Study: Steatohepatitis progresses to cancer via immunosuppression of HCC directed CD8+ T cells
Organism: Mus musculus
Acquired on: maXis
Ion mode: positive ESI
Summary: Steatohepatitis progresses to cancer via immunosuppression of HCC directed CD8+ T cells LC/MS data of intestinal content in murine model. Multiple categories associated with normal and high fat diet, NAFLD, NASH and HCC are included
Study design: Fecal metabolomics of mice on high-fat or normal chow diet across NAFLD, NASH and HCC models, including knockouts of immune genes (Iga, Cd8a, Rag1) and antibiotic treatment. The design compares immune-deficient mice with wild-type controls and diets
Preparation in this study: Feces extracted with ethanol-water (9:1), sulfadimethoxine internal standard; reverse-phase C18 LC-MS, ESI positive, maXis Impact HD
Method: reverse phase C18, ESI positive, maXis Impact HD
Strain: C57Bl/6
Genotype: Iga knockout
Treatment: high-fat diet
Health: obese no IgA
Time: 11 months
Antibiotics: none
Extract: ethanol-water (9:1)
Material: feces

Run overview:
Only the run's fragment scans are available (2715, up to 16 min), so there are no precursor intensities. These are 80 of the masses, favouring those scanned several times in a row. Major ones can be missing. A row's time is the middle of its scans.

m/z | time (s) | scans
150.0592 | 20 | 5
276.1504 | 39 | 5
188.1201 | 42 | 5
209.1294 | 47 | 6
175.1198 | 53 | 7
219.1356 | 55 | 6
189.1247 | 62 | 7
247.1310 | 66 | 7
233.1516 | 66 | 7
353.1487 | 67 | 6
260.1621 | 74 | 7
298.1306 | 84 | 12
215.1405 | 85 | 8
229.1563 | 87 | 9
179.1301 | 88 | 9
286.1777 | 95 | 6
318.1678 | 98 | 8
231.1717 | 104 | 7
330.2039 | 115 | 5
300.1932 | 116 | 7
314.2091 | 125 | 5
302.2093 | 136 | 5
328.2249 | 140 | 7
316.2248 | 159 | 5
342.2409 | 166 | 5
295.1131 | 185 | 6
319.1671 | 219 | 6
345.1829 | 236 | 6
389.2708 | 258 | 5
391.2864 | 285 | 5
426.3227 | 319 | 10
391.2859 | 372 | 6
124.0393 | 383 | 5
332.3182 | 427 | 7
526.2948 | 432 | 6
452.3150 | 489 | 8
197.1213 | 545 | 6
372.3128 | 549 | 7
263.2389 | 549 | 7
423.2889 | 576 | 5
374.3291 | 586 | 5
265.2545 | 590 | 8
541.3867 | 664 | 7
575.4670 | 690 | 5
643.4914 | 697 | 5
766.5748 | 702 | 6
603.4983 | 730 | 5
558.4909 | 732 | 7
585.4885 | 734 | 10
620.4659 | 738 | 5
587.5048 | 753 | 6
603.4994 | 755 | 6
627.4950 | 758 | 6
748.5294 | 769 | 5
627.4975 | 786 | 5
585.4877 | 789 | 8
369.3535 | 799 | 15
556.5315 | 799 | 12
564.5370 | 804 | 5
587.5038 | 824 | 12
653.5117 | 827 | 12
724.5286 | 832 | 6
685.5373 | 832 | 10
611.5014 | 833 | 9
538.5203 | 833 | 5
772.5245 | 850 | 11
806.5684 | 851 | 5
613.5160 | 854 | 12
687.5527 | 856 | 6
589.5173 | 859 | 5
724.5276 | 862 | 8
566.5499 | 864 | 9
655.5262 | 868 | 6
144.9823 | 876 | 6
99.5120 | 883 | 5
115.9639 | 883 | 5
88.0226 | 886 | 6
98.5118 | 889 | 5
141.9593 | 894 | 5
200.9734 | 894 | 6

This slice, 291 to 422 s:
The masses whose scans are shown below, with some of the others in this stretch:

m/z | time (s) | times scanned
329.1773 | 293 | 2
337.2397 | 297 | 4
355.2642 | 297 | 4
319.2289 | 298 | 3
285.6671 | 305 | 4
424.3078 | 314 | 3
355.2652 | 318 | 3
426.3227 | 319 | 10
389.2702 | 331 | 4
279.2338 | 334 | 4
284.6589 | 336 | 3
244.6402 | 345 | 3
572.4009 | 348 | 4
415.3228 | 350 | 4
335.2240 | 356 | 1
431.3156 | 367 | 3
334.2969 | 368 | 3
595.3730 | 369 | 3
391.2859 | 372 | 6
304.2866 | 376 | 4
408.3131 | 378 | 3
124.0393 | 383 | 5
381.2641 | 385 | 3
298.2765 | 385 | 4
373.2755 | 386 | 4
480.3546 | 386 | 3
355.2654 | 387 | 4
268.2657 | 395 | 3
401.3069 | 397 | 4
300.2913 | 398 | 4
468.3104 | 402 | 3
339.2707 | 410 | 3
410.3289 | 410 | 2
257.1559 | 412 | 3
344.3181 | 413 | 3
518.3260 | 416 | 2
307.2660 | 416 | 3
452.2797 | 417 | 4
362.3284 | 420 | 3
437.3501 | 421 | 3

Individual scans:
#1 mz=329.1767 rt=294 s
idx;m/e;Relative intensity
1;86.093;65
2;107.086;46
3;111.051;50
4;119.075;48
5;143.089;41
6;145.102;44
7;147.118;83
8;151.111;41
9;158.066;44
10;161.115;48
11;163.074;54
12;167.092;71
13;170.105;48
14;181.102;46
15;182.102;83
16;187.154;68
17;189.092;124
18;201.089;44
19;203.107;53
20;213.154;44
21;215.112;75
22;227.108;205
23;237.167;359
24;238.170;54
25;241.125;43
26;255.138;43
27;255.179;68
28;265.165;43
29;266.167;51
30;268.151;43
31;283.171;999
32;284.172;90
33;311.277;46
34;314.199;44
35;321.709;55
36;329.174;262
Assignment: C20H25O4+; most likely C20H24O4 as [M+H]+. No structure assigned.
Peak assignments:
329.174 = precursor
283.171 = C19H23O2+
255.138 = C17H19O2+
241.125 = C16H17O2+
227.108 = C15H15O2+
203.107 = C13H15O2+
189.092 = C12H13O2+
181.102 = C14H13+
151.111 = C10H15O+
147.118 = C11H15+
145.102 = C11H13+
107.086 = C8H11+

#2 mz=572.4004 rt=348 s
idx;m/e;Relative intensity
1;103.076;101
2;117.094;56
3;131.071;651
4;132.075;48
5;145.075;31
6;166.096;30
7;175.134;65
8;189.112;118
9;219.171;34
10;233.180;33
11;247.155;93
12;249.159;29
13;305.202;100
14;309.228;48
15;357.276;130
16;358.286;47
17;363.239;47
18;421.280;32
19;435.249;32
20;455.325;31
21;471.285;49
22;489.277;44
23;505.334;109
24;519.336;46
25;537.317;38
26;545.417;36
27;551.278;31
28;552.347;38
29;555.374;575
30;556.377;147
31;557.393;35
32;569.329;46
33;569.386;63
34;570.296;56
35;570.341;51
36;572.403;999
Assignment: C27H58NO11+; most likely C27H54O11 as [M+NH4]+. No structure assigned.
Peak assignments:
555.374 = C27H55O11+
505.334 = C26H49O9+
471.285 = C21H43O11+
309.228 = C15H33O6+
247.155 = C12H23O5+
189.112 = C9H17O4+
175.134 = C9H19O3+
131.071 = C6H11O3+
103.076 = C5H11O2+

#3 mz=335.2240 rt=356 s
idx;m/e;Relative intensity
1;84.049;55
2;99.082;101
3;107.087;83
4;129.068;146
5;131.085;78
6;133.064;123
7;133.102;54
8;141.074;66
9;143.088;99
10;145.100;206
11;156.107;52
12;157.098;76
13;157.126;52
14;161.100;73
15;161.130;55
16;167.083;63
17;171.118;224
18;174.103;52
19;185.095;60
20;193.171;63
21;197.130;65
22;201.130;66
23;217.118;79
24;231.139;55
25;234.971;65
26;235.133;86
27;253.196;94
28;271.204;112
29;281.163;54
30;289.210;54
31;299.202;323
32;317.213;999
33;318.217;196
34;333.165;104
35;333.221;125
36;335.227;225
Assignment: Composition C20H31O4+; not identified further.
Peak assignments:
317.213 = C20H29O3+
299.202 = C20H27O2+
271.204 = C19H27O+
253.196 = C19H25+
235.133 = C14H19O3+
231.139 = C15H19O2+
171.118 = C13H15+
145.100 = C11H13+
133.102 = C10H13+
133.064 = C9H9O+
131.085 = C10H11+
Ranked candidates:
bicyclo-PGE2, CCCCC1C(=O)CCC2C(CC=CCCCC(=O)O)C(=O)CC12 as [M+H]+, p=25%
15-keto Prostaglandin E1, CCCCCC(=O)C=CC1C(O)CC(=O)C1CCCCCCC(=O)O as [M+H-H2O]+, p=4%
other, p=71%

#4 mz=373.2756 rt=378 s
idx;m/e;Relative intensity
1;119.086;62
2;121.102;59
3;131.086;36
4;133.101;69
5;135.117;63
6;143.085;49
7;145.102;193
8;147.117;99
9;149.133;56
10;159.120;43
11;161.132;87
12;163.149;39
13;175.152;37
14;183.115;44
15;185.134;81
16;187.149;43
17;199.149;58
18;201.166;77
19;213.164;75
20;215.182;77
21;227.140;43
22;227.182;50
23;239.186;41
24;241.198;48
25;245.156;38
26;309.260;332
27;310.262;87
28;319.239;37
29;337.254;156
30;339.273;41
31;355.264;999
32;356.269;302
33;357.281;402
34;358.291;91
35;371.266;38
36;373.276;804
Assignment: Composition C24H37O3+; not identified further. Likely class: Steroids and steroid derivatives.
Peak assignments:
373.276 = precursor
355.264 = C24H35O2+
337.254 = C24H33O+
309.260 = C23H33+
213.164 = C16H21+
199.149 = C15H19+
187.149 = C14H19+
185.134 = C14H17+
161.132 = C12H17+
149.133 = C11H17+
147.117 = C11H15+
145.102 = C11H13+
143.085 = C11H11+
135.117 = C10H15+
133.101 = C10H13+
121.102 = C9H13+
119.086 = C9H11+

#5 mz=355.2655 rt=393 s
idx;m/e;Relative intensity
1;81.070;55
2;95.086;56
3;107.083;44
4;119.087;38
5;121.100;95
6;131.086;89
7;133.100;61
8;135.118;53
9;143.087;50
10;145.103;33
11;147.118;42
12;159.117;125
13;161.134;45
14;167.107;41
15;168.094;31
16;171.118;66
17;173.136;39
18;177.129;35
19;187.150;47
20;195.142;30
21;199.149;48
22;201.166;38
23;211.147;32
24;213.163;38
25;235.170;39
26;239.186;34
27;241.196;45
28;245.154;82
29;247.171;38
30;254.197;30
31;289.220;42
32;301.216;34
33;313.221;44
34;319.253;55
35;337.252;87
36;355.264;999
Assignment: Composition C24H35O2+; not identified further. Likely class: Steroids and steroid derivatives.
Peak assignments:
355.264 = precursor
337.252 = C24H33O+
301.216 = C20H29O2+
247.171 = C16H23O2+
245.154 = C16H21O2+
241.196 = C18H25+
235.170 = C15H23O2+
213.163 = C16H21+
211.147 = C16H19+
201.166 = C15H21+
199.149 = C15H19+
187.150 = C14H19+
177.129 = C12H17O+
171.118 = C13H15+
167.107 = C10H15O2+
159.117 = C12H15+
147.118 = C11H15+
135.118 = C10H15+
133.100 = C10H13+
131.086 = C10H11+
121.100 = C9H13+
119.087 = C9H11+
95.086 = C7H11+
81.070 = C6H9+

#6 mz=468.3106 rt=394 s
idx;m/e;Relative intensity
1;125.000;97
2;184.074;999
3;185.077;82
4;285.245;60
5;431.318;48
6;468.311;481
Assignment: Composition C22H47NO7P+; not identified further. Likely class: Glycerophospholipids.
Peak assignments:
468.311 = precursor
125.000 = C2H6O4P+

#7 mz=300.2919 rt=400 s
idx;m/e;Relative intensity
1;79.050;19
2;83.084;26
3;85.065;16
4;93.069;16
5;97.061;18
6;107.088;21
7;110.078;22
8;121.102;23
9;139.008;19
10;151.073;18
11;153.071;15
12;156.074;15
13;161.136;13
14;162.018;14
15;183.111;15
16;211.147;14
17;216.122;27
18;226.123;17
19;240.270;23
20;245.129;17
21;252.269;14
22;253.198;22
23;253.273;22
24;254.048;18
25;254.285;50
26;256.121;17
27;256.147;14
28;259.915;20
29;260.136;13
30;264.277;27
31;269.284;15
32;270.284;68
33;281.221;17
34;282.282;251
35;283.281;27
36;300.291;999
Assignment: Composition C18H38NO2+; not identified further.
Peak assignments:
300.291 = precursor
282.282 = C18H36NO+
254.285 = C17H36N+
252.269 = C17H34N+
240.270 = C16H34N+
121.102 = C9H13+
93.069 = C7H9+
85.065 = C5H9O+
83.084 = C6H11+

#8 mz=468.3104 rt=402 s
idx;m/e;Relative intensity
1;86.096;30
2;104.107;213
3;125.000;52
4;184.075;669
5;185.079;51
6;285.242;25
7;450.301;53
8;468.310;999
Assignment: Level 3: LPC 14:0 | C22H46NO7P | [M+H]+.
Peak assignments:
468.310 = precursor
450.301 = C22H45NO6P+
125.000 = C2H6O4P+
104.107 = C5H14NO+
86.096 = C5H12N+

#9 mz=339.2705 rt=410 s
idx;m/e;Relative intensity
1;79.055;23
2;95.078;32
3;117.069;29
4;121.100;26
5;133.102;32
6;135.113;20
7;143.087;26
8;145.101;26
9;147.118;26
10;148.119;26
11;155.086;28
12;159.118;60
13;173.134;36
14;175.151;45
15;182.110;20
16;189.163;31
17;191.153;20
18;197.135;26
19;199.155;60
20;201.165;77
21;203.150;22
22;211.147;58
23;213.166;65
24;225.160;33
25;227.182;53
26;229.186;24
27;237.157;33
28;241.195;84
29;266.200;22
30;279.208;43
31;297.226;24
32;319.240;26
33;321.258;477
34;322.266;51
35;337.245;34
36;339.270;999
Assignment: Ion formula probably C24H35O+.
Peak assignments:
339.270 = precursor
321.258 = C24H33+
241.195 = C18H25+
211.147 = C16H19+
201.165 = C15H21+
189.163 = C14H21+
173.134 = C13H17+
159.118 = C12H15+
155.086 = C12H11+
147.118 = C11H15+
145.101 = C11H13+
143.087 = C11H11+
133.102 = C10H13+
121.100 = C9H13+
117.069 = C9H9+
79.055 = C6H7+

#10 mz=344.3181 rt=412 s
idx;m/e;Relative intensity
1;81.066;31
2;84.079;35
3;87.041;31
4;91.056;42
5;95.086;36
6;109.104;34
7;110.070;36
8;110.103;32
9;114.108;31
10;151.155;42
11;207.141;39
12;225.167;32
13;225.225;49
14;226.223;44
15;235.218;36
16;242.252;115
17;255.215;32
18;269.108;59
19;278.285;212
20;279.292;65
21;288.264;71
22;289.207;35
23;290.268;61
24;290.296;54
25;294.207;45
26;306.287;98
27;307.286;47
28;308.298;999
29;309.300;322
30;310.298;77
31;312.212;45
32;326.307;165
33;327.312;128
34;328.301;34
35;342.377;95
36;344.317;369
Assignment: C20H42NO3+; most likely C20H41NO3 as [M+H]+. No structure assigned.
Peak assignments:
344.317 = precursor
326.307 = C20H40NO2+
308.298 = C20H38NO+
290.268 = C16H36NO3+
278.285 = C19H36N+
91.056 = C7H7+

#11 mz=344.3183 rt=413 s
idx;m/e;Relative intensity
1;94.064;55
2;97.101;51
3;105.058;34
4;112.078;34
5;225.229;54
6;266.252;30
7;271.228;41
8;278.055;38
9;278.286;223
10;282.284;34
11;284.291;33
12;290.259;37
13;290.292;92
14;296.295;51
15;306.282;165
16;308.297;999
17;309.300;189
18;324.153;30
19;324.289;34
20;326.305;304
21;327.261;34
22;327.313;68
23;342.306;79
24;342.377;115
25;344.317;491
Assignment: C20H42NO3+; most likely C20H41NO3 as [M+H]+. No structure assigned.
Peak assignments:
344.317 = precursor
326.305 = C20H40NO2+
308.297 = C20H38NO+
296.295 = C19H38NO+
278.286 = C19H36N+
271.228 = C16H31O3+
97.101 = C7H13+
94.064 = C6H8N+

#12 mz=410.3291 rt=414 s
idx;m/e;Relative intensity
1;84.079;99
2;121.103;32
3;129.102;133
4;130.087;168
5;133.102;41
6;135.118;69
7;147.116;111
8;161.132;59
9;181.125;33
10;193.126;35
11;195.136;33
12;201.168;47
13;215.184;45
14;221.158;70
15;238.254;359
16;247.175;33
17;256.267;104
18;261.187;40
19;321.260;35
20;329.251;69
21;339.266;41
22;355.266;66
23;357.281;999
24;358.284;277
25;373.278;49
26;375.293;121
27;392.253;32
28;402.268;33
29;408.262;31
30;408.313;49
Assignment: Composition C24H44NO4+; not identified further. Likely class: Steroids and steroid derivatives.
Peak assignments:
375.293 = C24H39O3+
357.281 = C24H37O2+
339.266 = C24H35O+
329.251 = C22H33O2+
238.254 = C16H32N+
161.132 = C12H17+
147.116 = C11H15+
135.118 = C10H15+
133.102 = C10H13+

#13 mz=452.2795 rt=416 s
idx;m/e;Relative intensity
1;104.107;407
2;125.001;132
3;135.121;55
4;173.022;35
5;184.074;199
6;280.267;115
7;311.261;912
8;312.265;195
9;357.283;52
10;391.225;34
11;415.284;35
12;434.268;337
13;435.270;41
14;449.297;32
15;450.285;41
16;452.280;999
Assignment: Composition C21H43NO7P+; not identified further. Likely class: Glycerophospholipids.
Peak assignments:
452.280 = precursor
434.268 = C21H41NO6P+
311.261 = C19H35O3+
125.001 = C2H6O4P+
104.107 = C5H14NO+

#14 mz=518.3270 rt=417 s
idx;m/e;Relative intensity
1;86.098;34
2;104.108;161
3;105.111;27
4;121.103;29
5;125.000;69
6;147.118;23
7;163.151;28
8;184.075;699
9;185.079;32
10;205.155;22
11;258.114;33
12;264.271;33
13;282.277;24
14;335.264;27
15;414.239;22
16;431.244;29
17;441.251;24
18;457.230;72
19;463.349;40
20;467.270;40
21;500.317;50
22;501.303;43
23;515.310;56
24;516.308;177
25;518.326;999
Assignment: lysophosphatidylcholine; LPC 18:3; C26H48NO7P; [M+H]+.
Peak assignments:
518.326 = precursor
501.303 = C26H46O7P+
500.317 = C26H47NO6P+
264.271 = C18H34N+
258.114 = C15H16NO3+
125.000 = C2H6O4P+
104.108 = C5H14NO+

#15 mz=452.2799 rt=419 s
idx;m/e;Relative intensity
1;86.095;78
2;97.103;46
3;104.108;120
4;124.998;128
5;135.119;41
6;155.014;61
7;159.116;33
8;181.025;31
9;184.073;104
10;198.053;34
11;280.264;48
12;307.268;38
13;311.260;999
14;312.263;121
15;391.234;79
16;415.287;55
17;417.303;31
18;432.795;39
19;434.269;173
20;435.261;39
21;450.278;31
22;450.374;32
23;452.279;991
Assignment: Composition C21H43NO7P+; not identified further. Likely class: Glycerophospholipids.
Peak assignments:
452.279 = precursor
434.269 = C21H41NO6P+
311.260 = C19H35O3+
280.264 = C18H34NO+
184.073 = C5H15NO4P+
104.108 = C5H14NO+
97.103 = C7H13+

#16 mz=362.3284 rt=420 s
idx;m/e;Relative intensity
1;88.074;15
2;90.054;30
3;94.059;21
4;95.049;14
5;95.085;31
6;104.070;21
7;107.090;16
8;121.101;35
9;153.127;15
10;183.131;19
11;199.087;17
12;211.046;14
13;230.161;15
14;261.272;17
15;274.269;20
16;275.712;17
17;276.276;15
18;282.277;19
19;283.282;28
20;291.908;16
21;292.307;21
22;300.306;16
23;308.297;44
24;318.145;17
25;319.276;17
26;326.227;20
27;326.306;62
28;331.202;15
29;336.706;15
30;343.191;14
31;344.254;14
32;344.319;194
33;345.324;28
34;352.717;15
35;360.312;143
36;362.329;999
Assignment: Ion formula probably C20H44NO4+.
Peak assignments:
362.329 = precursor
344.319 = C20H42NO3+
326.306 = C20H40NO2+
308.297 = C20H38NO+
282.277 = C18H36NO+
153.127 = C10H17O+
121.101 = C9H13+
104.070 = C4H10NO2+
95.085 = C7H11+
95.049 = C6H7O+
90.054 = C3H8NO2+
88.074 = C4H10NO+

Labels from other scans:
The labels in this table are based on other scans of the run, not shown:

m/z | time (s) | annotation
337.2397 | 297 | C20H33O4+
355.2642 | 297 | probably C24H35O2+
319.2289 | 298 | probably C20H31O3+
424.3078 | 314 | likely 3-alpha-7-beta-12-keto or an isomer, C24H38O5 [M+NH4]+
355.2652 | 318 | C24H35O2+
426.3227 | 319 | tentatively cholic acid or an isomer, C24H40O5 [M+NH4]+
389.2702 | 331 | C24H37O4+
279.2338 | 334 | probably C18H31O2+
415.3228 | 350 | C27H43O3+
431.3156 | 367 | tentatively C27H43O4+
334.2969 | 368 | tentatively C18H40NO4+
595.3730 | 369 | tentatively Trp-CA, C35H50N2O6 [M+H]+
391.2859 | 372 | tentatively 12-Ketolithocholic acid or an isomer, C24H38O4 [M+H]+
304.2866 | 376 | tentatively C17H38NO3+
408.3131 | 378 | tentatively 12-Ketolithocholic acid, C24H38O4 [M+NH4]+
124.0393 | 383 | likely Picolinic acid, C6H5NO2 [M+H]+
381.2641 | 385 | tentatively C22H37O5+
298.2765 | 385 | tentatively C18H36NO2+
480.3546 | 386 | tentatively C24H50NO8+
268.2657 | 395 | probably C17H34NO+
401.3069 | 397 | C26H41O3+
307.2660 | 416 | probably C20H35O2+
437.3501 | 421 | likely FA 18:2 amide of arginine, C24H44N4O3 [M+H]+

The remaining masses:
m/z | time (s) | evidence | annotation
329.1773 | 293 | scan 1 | probably C20H24O4 [M+H]+
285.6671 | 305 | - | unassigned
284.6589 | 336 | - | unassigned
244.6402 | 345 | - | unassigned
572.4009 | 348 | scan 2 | probably C27H54O11 [M+NH4]+
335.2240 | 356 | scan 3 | C20H31O4+
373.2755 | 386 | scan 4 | C24H37O3+
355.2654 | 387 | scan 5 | C24H35O2+
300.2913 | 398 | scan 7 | C18H38NO2+
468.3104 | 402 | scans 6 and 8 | LPC 14:0, C22H46NO7P [M+H]+
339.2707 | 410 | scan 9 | tentatively C24H35O+
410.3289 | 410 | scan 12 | C24H44NO4+
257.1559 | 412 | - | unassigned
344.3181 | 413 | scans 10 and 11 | probably C20H41NO3 [M+H]+
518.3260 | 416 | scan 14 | LPC 18:3, C26H48NO7P [M+H]+
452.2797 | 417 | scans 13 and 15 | C21H43NO7P+
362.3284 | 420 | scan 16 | tentatively C20H44NO4+